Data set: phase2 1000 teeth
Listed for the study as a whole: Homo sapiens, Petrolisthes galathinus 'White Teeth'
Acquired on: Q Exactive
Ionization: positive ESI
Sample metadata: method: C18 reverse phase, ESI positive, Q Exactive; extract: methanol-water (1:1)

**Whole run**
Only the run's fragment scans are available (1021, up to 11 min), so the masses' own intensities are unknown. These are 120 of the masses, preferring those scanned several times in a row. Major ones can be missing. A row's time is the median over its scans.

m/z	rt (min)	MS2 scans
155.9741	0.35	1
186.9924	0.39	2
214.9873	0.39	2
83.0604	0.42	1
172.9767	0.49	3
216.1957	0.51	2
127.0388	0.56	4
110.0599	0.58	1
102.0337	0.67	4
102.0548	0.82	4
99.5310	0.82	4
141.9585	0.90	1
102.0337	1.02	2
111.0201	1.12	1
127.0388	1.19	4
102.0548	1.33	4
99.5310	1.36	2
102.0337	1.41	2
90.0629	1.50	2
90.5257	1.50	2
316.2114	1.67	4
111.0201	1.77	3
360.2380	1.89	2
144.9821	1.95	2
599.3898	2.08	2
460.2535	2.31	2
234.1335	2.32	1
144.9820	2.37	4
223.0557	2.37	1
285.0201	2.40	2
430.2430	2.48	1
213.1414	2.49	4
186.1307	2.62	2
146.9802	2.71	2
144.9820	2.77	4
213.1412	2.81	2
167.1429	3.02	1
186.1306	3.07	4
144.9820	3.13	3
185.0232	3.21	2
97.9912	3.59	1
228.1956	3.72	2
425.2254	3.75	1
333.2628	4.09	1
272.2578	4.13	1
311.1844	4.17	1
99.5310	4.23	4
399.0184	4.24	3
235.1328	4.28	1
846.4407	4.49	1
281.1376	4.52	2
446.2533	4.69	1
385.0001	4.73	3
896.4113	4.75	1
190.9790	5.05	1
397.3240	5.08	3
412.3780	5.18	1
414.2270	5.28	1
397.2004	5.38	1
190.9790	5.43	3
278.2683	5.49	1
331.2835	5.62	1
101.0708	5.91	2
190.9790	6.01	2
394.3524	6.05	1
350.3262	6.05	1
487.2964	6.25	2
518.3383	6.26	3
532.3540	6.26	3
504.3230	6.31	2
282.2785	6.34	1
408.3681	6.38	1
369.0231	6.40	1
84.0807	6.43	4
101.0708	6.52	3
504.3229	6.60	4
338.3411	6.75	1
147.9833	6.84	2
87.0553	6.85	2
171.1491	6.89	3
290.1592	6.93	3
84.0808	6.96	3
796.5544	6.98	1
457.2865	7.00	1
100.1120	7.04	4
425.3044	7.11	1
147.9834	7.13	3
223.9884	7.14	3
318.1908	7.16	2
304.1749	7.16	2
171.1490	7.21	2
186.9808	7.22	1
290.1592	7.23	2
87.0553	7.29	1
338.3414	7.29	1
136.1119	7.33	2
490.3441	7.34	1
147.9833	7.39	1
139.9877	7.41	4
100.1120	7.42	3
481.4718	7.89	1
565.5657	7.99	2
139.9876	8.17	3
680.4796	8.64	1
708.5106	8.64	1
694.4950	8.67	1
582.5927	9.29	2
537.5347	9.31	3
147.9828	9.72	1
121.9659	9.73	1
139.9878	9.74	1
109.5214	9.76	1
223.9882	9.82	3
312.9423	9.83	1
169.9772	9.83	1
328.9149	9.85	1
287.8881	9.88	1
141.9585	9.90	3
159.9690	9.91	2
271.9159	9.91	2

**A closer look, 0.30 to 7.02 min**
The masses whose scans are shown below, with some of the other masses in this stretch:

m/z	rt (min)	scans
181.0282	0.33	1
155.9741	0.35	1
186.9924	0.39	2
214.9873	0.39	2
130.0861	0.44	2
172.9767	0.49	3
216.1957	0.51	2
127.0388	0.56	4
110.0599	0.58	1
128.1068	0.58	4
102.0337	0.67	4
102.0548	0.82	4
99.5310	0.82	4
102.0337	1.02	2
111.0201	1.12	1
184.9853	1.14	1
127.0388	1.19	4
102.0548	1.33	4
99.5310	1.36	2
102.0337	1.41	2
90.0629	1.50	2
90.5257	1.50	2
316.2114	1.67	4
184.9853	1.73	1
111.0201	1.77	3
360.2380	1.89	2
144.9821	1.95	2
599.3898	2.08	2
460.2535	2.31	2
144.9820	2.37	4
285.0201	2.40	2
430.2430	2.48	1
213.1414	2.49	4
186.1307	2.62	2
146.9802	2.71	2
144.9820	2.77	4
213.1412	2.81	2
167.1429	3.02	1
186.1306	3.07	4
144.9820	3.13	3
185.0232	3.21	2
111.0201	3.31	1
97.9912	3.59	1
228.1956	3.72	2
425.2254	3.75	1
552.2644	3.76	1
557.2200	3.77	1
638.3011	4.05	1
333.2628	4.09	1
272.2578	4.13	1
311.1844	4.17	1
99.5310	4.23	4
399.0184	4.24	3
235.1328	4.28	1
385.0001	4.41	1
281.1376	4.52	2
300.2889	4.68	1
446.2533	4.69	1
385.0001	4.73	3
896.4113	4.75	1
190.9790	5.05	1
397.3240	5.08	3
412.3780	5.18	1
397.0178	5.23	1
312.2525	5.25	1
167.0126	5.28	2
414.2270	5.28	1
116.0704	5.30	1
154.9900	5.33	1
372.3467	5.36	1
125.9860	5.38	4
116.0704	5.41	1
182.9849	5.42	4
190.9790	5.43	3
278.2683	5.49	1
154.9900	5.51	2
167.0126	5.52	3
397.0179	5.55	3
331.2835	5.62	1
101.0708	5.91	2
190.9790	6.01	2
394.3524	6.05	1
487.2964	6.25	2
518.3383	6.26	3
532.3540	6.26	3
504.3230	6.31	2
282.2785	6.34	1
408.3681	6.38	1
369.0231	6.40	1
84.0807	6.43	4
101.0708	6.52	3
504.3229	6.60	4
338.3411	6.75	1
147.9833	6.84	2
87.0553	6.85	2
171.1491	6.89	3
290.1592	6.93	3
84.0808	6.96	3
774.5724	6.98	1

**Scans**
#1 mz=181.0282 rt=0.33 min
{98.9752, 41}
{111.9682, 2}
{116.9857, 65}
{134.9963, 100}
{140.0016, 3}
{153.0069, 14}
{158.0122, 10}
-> Probably not a sample metabolite as such: calcium adduct ion, CaC9H10Na+.

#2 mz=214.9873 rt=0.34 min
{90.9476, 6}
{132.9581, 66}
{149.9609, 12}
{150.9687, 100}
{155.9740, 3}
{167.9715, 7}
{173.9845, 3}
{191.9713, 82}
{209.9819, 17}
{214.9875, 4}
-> Reads as inorganic or metal-containing ion.

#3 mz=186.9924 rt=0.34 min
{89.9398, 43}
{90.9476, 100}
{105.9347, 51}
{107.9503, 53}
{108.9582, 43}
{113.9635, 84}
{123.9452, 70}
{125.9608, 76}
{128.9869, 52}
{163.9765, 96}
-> Reads as inorganic or metal-containing ion.

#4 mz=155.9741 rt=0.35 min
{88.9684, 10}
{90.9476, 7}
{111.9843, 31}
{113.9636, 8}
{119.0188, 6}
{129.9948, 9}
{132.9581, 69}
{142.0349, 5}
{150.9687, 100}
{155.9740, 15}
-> Reads as inorganic or metal-containing ion.

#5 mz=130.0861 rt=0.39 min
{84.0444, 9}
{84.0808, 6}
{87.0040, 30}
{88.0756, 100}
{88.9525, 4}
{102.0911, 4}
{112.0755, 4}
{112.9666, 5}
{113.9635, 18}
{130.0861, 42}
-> C6H12NO2+; most likely C6H11NO2 as [M+H]+. No structure assigned.
Possible structures for C6H11NO2 [M+H]+ (probability):
- 4-Acetamidobutanal, CC(=O)NCCCC=O: 0.10
- CC(=O)N1CCOCC1: 0.10
- none of these: 0.80
Peak formulas, by exact mass:
- 130.0861 C6H12NO2+ precursor
- 88.0756 C4H10NO+ loss of C2H2O
- 84.0808 C5H10N+ loss of CH2O2
- 84.0444 C4H6NO+ loss of C2H6O

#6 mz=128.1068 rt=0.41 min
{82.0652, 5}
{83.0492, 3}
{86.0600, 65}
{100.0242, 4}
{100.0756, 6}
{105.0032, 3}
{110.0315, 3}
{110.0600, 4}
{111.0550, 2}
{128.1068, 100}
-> Composition C7H14NO+; not identified further.
Peak formulas, by exact mass:
- 128.1068 C7H14NO+ precursor
- 100.0756 C5H10NO+ loss of C2H4
- 86.0600 C4H8NO+ loss of C3H6
- 83.0492 C5H7O+ loss of C2H7N
- 82.0652 C5H8N+ loss of C2H6O

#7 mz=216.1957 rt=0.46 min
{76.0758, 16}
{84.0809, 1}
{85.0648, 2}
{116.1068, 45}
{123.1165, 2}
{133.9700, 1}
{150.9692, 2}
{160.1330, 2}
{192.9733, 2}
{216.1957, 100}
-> C12H26NO2+; most likely C12H25NO2 as [M+H]+. No structure assigned.
Peak formulas, by exact mass:
- 216.1957 C12H26NO2+ precursor
- 116.1068 C6H14NO+
- 85.0648 C5H9O+
- 76.0758 C3H10NO+

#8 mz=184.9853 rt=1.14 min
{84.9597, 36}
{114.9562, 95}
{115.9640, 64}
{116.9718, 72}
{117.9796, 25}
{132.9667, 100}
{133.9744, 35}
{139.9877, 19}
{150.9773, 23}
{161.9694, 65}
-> Reads as inorganic or metal-containing ion.

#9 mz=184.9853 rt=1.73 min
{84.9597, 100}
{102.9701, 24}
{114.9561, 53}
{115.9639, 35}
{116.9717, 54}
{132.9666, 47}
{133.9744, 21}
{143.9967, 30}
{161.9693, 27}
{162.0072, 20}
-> Reads as inorganic or metal-containing ion.

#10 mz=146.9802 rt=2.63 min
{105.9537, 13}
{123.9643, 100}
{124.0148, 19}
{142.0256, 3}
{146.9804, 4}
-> Reads as inorganic or metal-containing ion.

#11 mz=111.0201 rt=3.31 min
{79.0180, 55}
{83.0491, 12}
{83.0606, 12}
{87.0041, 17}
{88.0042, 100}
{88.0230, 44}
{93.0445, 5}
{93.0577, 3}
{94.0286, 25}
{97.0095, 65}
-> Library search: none. Formula: undetermined.

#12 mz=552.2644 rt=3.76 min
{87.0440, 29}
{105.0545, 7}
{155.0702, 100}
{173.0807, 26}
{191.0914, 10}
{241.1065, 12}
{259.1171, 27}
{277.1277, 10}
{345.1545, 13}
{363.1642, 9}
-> Likely CC(O)CC(=O)OC(C)CC(=O)OC(C)CC(=O)OC(C)CC(=O)OC(C)CC(=O)OC(C)CC(=O)O (C24H38O13, [M+NH4]+).
Possible structures for C24H38O13 [M+NH4]+ (probability):
- CC(O)CC(=O)OC(C)CC(=O)OC(C)CC(=O)OC(C)CC(=O)OC(C)CC(=O)OC(C)CC(=O)O: 0.76
- none of these: 0.24
Peak formulas, by exact mass:
- 363.1642 C16H27O9+
- 345.1545 C16H25O8+
- 277.1277 C12H21O7+
- 259.1171 C12H19O6+
- 241.1065 C12H17O5+
- 191.0914 C8H15O5+
- 173.0807 C8H13O4+
- 155.0702 C8H11O3+
- 105.0545 C4H9O3+
- 87.0440 C4H7O2+

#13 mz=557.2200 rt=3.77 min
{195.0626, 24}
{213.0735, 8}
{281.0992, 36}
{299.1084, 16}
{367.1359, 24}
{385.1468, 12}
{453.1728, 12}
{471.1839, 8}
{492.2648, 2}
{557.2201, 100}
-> Comes out with scan 12, and the two masses fit one molecule, C24H38O13, as [M+NH4]+ there and [M+Na]+ here. Likely CC(O)CC(=O)OC(C)CC(=O)OC(C)CC(=O)OC(C)CC(=O)OC(C)CC(=O)OC(C)CC(=O)O (C24H38O13, [M+Na]+). Likely class: Carboxylic acids and derivatives.
Possible structures for C24H38O13 [M+Na]+ (probability):
- CC(O)CC(=O)OC(C)CC(=O)OC(C)CC(=O)OC(C)CC(=O)OC(C)CC(=O)OC(C)CC(=O)O: 0.79
- none of these: 0.21
Peak formulas, by exact mass:
- 557.2201 C24H38NaO13+ precursor
- 367.1359 C16H24NaO8+
- 299.1084 C12H20NaO7+
- 281.0992 C12H18NaO6+
- 213.0735 C8H14NaO5+
- 195.0626 C8H12NaO4+

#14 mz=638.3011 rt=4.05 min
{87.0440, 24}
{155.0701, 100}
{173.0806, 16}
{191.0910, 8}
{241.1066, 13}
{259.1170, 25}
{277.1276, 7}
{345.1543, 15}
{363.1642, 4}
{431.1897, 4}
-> Likely CC(O)CC(=O)OC(C)CC(=O)OC(C)CC(=O)OC(C)CC(=O)OC(C)CC(=O)OC(C)CC(=O)OC(C)CC(=O)O (C28H44O15, [M+NH4]+).
Possible structures for C28H44O15 [M+NH4]+ (probability):
- CC(O)CC(=O)OC(C)CC(=O)OC(C)CC(=O)OC(C)CC(=O)OC(C)CC(=O)OC(C)CC(=O)OC(C)CC(=O)O: 0.75
- none of these: 0.25
Peak formulas, by exact mass:
- 363.1642 C16H27O9+
- 345.1543 C16H25O8+
- 277.1276 C12H21O7+
- 259.1170 C12H19O6+
- 241.1066 C12H17O5+
- 191.0910 C8H15O5+
- 173.0806 C8H13O4+
- 155.0701 C8H11O3+
- 87.0440 C4H7O2+

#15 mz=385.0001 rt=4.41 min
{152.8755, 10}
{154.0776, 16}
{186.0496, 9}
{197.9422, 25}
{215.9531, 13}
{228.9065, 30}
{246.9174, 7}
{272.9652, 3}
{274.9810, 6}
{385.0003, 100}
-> Reads as inorganic or metal-containing ion.

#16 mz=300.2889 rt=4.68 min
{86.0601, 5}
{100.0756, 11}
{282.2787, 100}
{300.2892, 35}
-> Tentatively the lipid SPB 18:1;O2 (C18H37NO2, [M+H]+).
Peak formulas, by exact mass:
- 300.2892 C18H38NO2+ precursor
- 282.2787 C18H36NO+ loss of H2O
- 100.0756 C5H10NO+
- 86.0601 C4H8NO+

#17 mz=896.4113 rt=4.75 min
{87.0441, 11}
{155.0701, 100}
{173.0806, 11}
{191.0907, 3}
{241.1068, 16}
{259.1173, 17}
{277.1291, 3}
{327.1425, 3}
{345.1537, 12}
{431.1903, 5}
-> Likely CC(O)CC(=O)OC(C)CC(=O)OC(C)CC(=O)OC(C)CC(=O)OC(C)CC(=O)OC(C)CC(=O)OC(C)CC(=O)OC(C)CC(=O)OC(C)CC(=O)OC(C)CC(=O)O (C40H62O21, [M+NH4]+). Likely class: Carboxylic acids and derivatives.
Possible structures for C40H62O21 [M+NH4]+ (probability):
- CC(O)CC(=O)OC(C)CC(=O)OC(C)CC(=O)OC(C)CC(=O)OC(C)CC(=O)OC(C)CC(=O)OC(C)CC(=O)OC(C)CC(=O)OC(C)CC(=O)OC(C)CC(=O)O: 0.72
- none of these: 0.28
Peak formulas, by exact mass:
- 431.1903 C20H31O10+
- 345.1537 C16H25O8+
- 259.1173 C12H19O6+
- 241.1068 C12H17O5+
- 173.0806 C8H13O4+
- 155.0701 C8H11O3+
- 87.0441 C4H7O2+

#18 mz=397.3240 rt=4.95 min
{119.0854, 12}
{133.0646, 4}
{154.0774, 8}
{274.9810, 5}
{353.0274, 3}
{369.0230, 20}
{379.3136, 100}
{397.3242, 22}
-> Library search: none. Candidate ion formulas, none certain: C23H45N2OS+ 0.31. Losses from the precursor: H2O to 379.3136. Small ions: 119.0854 C9H11+.

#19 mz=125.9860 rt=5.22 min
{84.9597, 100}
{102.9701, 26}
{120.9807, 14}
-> Probably not a sample metabolite as such: calcium adduct ion, CaC3H4NO2+.

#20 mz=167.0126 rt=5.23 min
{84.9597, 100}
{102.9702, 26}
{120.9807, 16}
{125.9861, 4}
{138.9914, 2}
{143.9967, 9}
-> Reads as inorganic or metal-containing ion.

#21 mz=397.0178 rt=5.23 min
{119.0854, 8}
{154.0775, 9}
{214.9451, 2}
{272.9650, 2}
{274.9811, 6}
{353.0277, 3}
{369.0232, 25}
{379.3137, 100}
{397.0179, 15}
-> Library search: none. Formula: undetermined. Losses from the precursor: CO to 369.0232. Small ions: 119.0854 C9H11+.

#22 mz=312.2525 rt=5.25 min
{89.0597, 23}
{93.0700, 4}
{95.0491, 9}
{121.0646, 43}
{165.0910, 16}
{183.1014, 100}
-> Likely NP-40, CC(C)(C)CC(C)(C)c1ccc(OCCOCCO)cc1 (C18H30O3, [M+NH4]+).
Possible structures for C18H30O3 [M+NH4]+ (probability):
- NP-40, CC(C)(C)CC(C)(C)c1ccc(OCCOCCO)cc1: 0.75
- none of these: 0.25
Peak formulas, by exact mass:
- 183.1014 C10H15O3+
- 165.0910 C10H13O2+
- 121.0646 C8H9O+
- 95.0491 C6H7O+

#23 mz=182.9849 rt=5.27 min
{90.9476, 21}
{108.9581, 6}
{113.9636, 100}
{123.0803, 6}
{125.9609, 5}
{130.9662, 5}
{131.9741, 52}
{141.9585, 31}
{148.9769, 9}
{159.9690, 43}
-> Reads as inorganic or metal-containing ion.

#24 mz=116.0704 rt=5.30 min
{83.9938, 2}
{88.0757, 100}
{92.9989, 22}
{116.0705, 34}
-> C5H10NO2+; most likely C5H9NO2 as [M+H]+. No structure assigned.
Peak formulas, by exact mass:
- 116.0705 C5H10NO2+ precursor
- 88.0757 C4H10NO+ loss of CO

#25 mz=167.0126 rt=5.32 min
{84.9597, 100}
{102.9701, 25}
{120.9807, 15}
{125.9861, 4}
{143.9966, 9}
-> Reads as inorganic or metal-containing ion.

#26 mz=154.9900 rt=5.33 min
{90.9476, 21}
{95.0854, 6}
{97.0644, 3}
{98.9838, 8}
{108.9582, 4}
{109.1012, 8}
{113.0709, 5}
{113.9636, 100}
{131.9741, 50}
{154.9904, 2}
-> Reads as inorganic or metal-containing ion.

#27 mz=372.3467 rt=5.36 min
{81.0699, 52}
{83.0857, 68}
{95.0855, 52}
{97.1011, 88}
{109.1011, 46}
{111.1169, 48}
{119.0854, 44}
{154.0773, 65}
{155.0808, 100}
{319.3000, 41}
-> Composition C22H46NO3+; not identified further.
Peak formulas, by exact mass:
- 319.3000 C22H39O+ loss of 2 H2O + NH3
- 119.0854 C9H11+
- 111.1169 C8H15+
- 109.1011 C8H13+
- 97.1011 C7H13+
- 95.0855 C7H11+
- 83.0857 C6H11+
- 81.0699 C6H9+

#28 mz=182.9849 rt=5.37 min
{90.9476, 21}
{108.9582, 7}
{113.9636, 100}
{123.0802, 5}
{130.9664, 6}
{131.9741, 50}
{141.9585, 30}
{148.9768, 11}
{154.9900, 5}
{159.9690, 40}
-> Reads as inorganic or metal-containing ion.

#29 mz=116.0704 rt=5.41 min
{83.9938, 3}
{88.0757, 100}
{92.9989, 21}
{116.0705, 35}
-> C5H10NO2+; most likely C5H9NO2 as [M+H]+. No structure assigned.
Peak formulas, by exact mass:
- 116.0705 C5H10NO2+ precursor
- 88.0757 C4H10NO+ loss of CO

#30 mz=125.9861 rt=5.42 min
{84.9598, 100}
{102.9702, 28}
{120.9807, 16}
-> Probably not a sample metabolite as such: calcium adduct ion, CaC3H4NO2+.

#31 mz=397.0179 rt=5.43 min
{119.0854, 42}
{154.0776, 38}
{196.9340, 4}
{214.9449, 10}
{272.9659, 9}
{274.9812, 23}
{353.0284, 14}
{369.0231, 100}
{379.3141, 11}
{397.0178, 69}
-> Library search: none. Formula: undetermined. Losses from the precursor: CO to 369.0231, CO2 to 353.0284. Small ions: 119.0854 C9H11+.

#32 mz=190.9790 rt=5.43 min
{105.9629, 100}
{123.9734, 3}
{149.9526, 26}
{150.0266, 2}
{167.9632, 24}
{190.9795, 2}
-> Reads as inorganic or metal-containing ion.

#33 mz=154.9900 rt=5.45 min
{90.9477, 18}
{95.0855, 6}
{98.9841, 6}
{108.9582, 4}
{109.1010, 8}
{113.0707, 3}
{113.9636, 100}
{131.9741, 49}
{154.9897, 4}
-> Reads as inorganic or metal-containing ion.

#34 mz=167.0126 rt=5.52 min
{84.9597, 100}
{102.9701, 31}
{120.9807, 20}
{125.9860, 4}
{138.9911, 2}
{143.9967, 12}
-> Reads as inorganic or metal-containing ion.

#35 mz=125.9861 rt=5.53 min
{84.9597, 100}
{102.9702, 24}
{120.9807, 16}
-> Probably not a sample metabolite as such: calcium adduct ion, CaC3H4NO2+.

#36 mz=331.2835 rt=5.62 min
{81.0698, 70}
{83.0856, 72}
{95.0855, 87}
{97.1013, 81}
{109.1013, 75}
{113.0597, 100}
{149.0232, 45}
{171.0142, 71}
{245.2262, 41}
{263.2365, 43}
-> Best ion formula, uncertain: C19H39O4+.
Peak formulas, by exact mass:
- 263.2365 C18H31O+
- 245.2262 C18H29+
- 113.0597 C6H9O2+
- 109.1013 C8H13+
- 97.1013 C7H13+
- 95.0855 C7H11+
- 83.0856 C6H11+
- 81.0698 C6H9+

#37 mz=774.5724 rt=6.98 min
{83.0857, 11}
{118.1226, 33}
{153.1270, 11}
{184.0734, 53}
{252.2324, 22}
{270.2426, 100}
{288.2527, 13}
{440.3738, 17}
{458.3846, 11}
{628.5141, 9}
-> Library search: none. Formula: undetermined. Small ions: 118.1226 C6H16NO+, 83.0857 C6H11+.

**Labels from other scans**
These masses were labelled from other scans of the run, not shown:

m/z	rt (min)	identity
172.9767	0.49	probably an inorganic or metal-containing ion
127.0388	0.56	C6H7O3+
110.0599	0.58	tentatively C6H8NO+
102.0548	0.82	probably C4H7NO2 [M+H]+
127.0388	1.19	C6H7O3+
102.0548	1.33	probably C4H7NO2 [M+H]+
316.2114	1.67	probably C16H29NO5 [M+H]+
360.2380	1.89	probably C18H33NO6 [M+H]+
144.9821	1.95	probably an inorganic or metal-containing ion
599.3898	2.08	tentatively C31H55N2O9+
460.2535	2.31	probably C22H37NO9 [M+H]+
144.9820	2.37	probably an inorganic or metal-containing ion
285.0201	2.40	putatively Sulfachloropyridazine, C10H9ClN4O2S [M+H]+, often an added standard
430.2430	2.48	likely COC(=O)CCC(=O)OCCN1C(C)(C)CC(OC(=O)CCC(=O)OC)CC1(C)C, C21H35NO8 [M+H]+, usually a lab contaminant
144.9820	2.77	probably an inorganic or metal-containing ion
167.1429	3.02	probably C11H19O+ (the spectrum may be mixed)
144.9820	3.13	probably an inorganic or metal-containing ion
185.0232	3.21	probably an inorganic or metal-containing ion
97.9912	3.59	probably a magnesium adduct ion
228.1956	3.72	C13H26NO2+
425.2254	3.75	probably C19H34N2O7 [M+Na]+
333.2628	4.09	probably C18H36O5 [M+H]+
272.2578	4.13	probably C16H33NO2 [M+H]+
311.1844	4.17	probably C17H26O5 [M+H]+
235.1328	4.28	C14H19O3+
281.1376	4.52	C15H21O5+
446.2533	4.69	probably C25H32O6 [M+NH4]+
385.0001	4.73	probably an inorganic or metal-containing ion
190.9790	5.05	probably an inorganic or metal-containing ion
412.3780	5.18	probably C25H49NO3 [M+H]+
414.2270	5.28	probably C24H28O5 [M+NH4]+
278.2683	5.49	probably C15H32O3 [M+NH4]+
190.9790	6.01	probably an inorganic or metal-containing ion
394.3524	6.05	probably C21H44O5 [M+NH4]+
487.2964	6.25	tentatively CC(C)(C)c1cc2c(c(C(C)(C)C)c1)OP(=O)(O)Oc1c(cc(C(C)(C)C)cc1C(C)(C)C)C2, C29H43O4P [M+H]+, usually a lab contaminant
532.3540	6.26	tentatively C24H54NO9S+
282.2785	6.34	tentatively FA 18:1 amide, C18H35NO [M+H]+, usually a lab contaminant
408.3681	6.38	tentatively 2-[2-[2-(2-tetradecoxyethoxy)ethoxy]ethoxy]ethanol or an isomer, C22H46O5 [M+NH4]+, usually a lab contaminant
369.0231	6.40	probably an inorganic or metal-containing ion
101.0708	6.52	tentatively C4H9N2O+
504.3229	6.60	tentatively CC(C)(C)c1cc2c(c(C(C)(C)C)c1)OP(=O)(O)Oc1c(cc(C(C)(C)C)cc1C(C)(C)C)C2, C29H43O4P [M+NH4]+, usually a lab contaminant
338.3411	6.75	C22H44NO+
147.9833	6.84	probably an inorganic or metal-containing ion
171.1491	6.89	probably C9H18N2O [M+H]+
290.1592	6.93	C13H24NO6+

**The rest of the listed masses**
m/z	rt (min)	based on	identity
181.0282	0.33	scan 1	probably a calcium adduct ion
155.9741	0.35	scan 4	probably an inorganic or metal-containing ion
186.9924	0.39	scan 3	probably an inorganic or metal-containing ion
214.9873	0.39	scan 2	probably an inorganic or metal-containing ion
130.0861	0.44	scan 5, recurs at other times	probably C6H11NO2 [M+H]+ (perhaps background, or a peak's tail)
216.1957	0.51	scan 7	probably C12H25NO2 [M+H]+
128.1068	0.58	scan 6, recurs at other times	C7H14NO+ (perhaps background, or a peak's tail)
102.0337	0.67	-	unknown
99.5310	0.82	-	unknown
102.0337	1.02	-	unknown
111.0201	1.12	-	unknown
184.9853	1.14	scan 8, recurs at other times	probably an inorganic or metal-containing ion (perhaps background, or a peak's tail)
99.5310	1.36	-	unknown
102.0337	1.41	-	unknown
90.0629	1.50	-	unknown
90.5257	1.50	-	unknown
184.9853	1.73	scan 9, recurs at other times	probably an inorganic or metal-containing ion (perhaps background, or a peak's tail)
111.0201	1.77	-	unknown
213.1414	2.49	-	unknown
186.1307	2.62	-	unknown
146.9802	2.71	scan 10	probably an inorganic or metal-containing ion
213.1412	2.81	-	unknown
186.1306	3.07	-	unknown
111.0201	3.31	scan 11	unknown
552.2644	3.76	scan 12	likely CC(O)CC(=O)OC(C)CC(=O)OC(C)CC(=O)OC(C)CC(=O)OC(C)CC(=O)OC(C)CC(=O)O, C24H38O13 [M+NH4]+, usually a lab contaminant
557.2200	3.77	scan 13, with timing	probably [M+Na]+ of the molecule that gives 552.2644 (C24H38O13), usually a lab contaminant
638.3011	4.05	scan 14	likely CC(O)CC(=O)OC(C)CC(=O)OC(C)CC(=O)OC(C)CC(=O)OC(C)CC(=O)OC(C)CC(=O)OC(C)CC(=O)O, C28H44O15 [M+NH4]+, usually a lab contaminant
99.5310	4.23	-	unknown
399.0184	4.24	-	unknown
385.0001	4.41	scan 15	probably an inorganic or metal-containing ion
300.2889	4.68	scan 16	tentatively SPB 18:1;O2, C18H37NO2 [M+H]+
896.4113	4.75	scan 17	likely CC(O)CC(=O)OC(C)CC(=O)OC(C)CC(=O)OC(C)CC(=O)OC(C)CC(=O)OC(C)CC(=O)OC(C)CC(=O)OC(C)CC(=O)OC(C)CC(=O)OC(C)CC(=O)O, C40H62O21 [M+NH4]+
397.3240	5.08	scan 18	unknown
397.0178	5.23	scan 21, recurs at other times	unknown (perhaps background, or a peak's tail)
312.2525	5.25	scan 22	likely NP-40, C18H30O3 [M+NH4]+, usually a lab contaminant
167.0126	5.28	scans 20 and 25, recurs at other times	probably an inorganic or metal-containing ion (perhaps background, or a peak's tail)
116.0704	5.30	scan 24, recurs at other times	probably C5H9NO2 [M+H]+ (perhaps background, or a peak's tail)
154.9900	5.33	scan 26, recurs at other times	probably an inorganic or metal-containing ion (perhaps background, or a peak's tail)
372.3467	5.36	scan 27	C22H46NO3+
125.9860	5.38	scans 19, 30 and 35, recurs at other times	probably a calcium adduct ion (perhaps background, or a peak's tail)
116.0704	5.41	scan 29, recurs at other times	probably C5H9NO2 [M+H]+ (perhaps background, or a peak's tail)
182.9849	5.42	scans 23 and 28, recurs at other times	probably an inorganic or metal-containing ion (perhaps background, or a peak's tail)
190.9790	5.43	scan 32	probably an inorganic or metal-containing ion
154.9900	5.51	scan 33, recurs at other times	probably an inorganic or metal-containing ion (perhaps background, or a peak's tail)
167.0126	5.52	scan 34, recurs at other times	probably an inorganic or metal-containing ion (perhaps background, or a peak's tail)
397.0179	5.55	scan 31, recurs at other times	unknown (perhaps background, or a peak's tail)
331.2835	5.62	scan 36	tentatively C19H39O4+
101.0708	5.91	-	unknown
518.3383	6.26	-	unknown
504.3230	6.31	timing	probably [M+NH4]+ of the molecule that gives 487.2964 (C29H43O4P), usually a lab contaminant
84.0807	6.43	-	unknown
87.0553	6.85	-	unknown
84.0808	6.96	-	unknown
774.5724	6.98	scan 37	unknown

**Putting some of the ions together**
- At 3.76 min, 2 masses probably come from one molecule, likely CC(O)CC(=O)OC(C)CC(=O)OC(C)CC(=O)OC(C)CC(=O)OC(C)CC(=O)OC(C)CC(=O)O (C24H38O13), usually a lab contaminant: 552.2644 [M+NH4]+ and 557.2200 [M+Na]+.
- At 6.25 min, 2 masses probably come from one molecule, tentatively CC(C)(C)c1cc2c(c(C(C)(C)C)c1)OP(=O)(O)Oc1c(cc(C(C)(C)C)cc1C(C)(C)C)C2 (C29H43O4P), usually a lab contaminant: 487.2964 [M+H]+ and 504.3230 [M+NH4]+.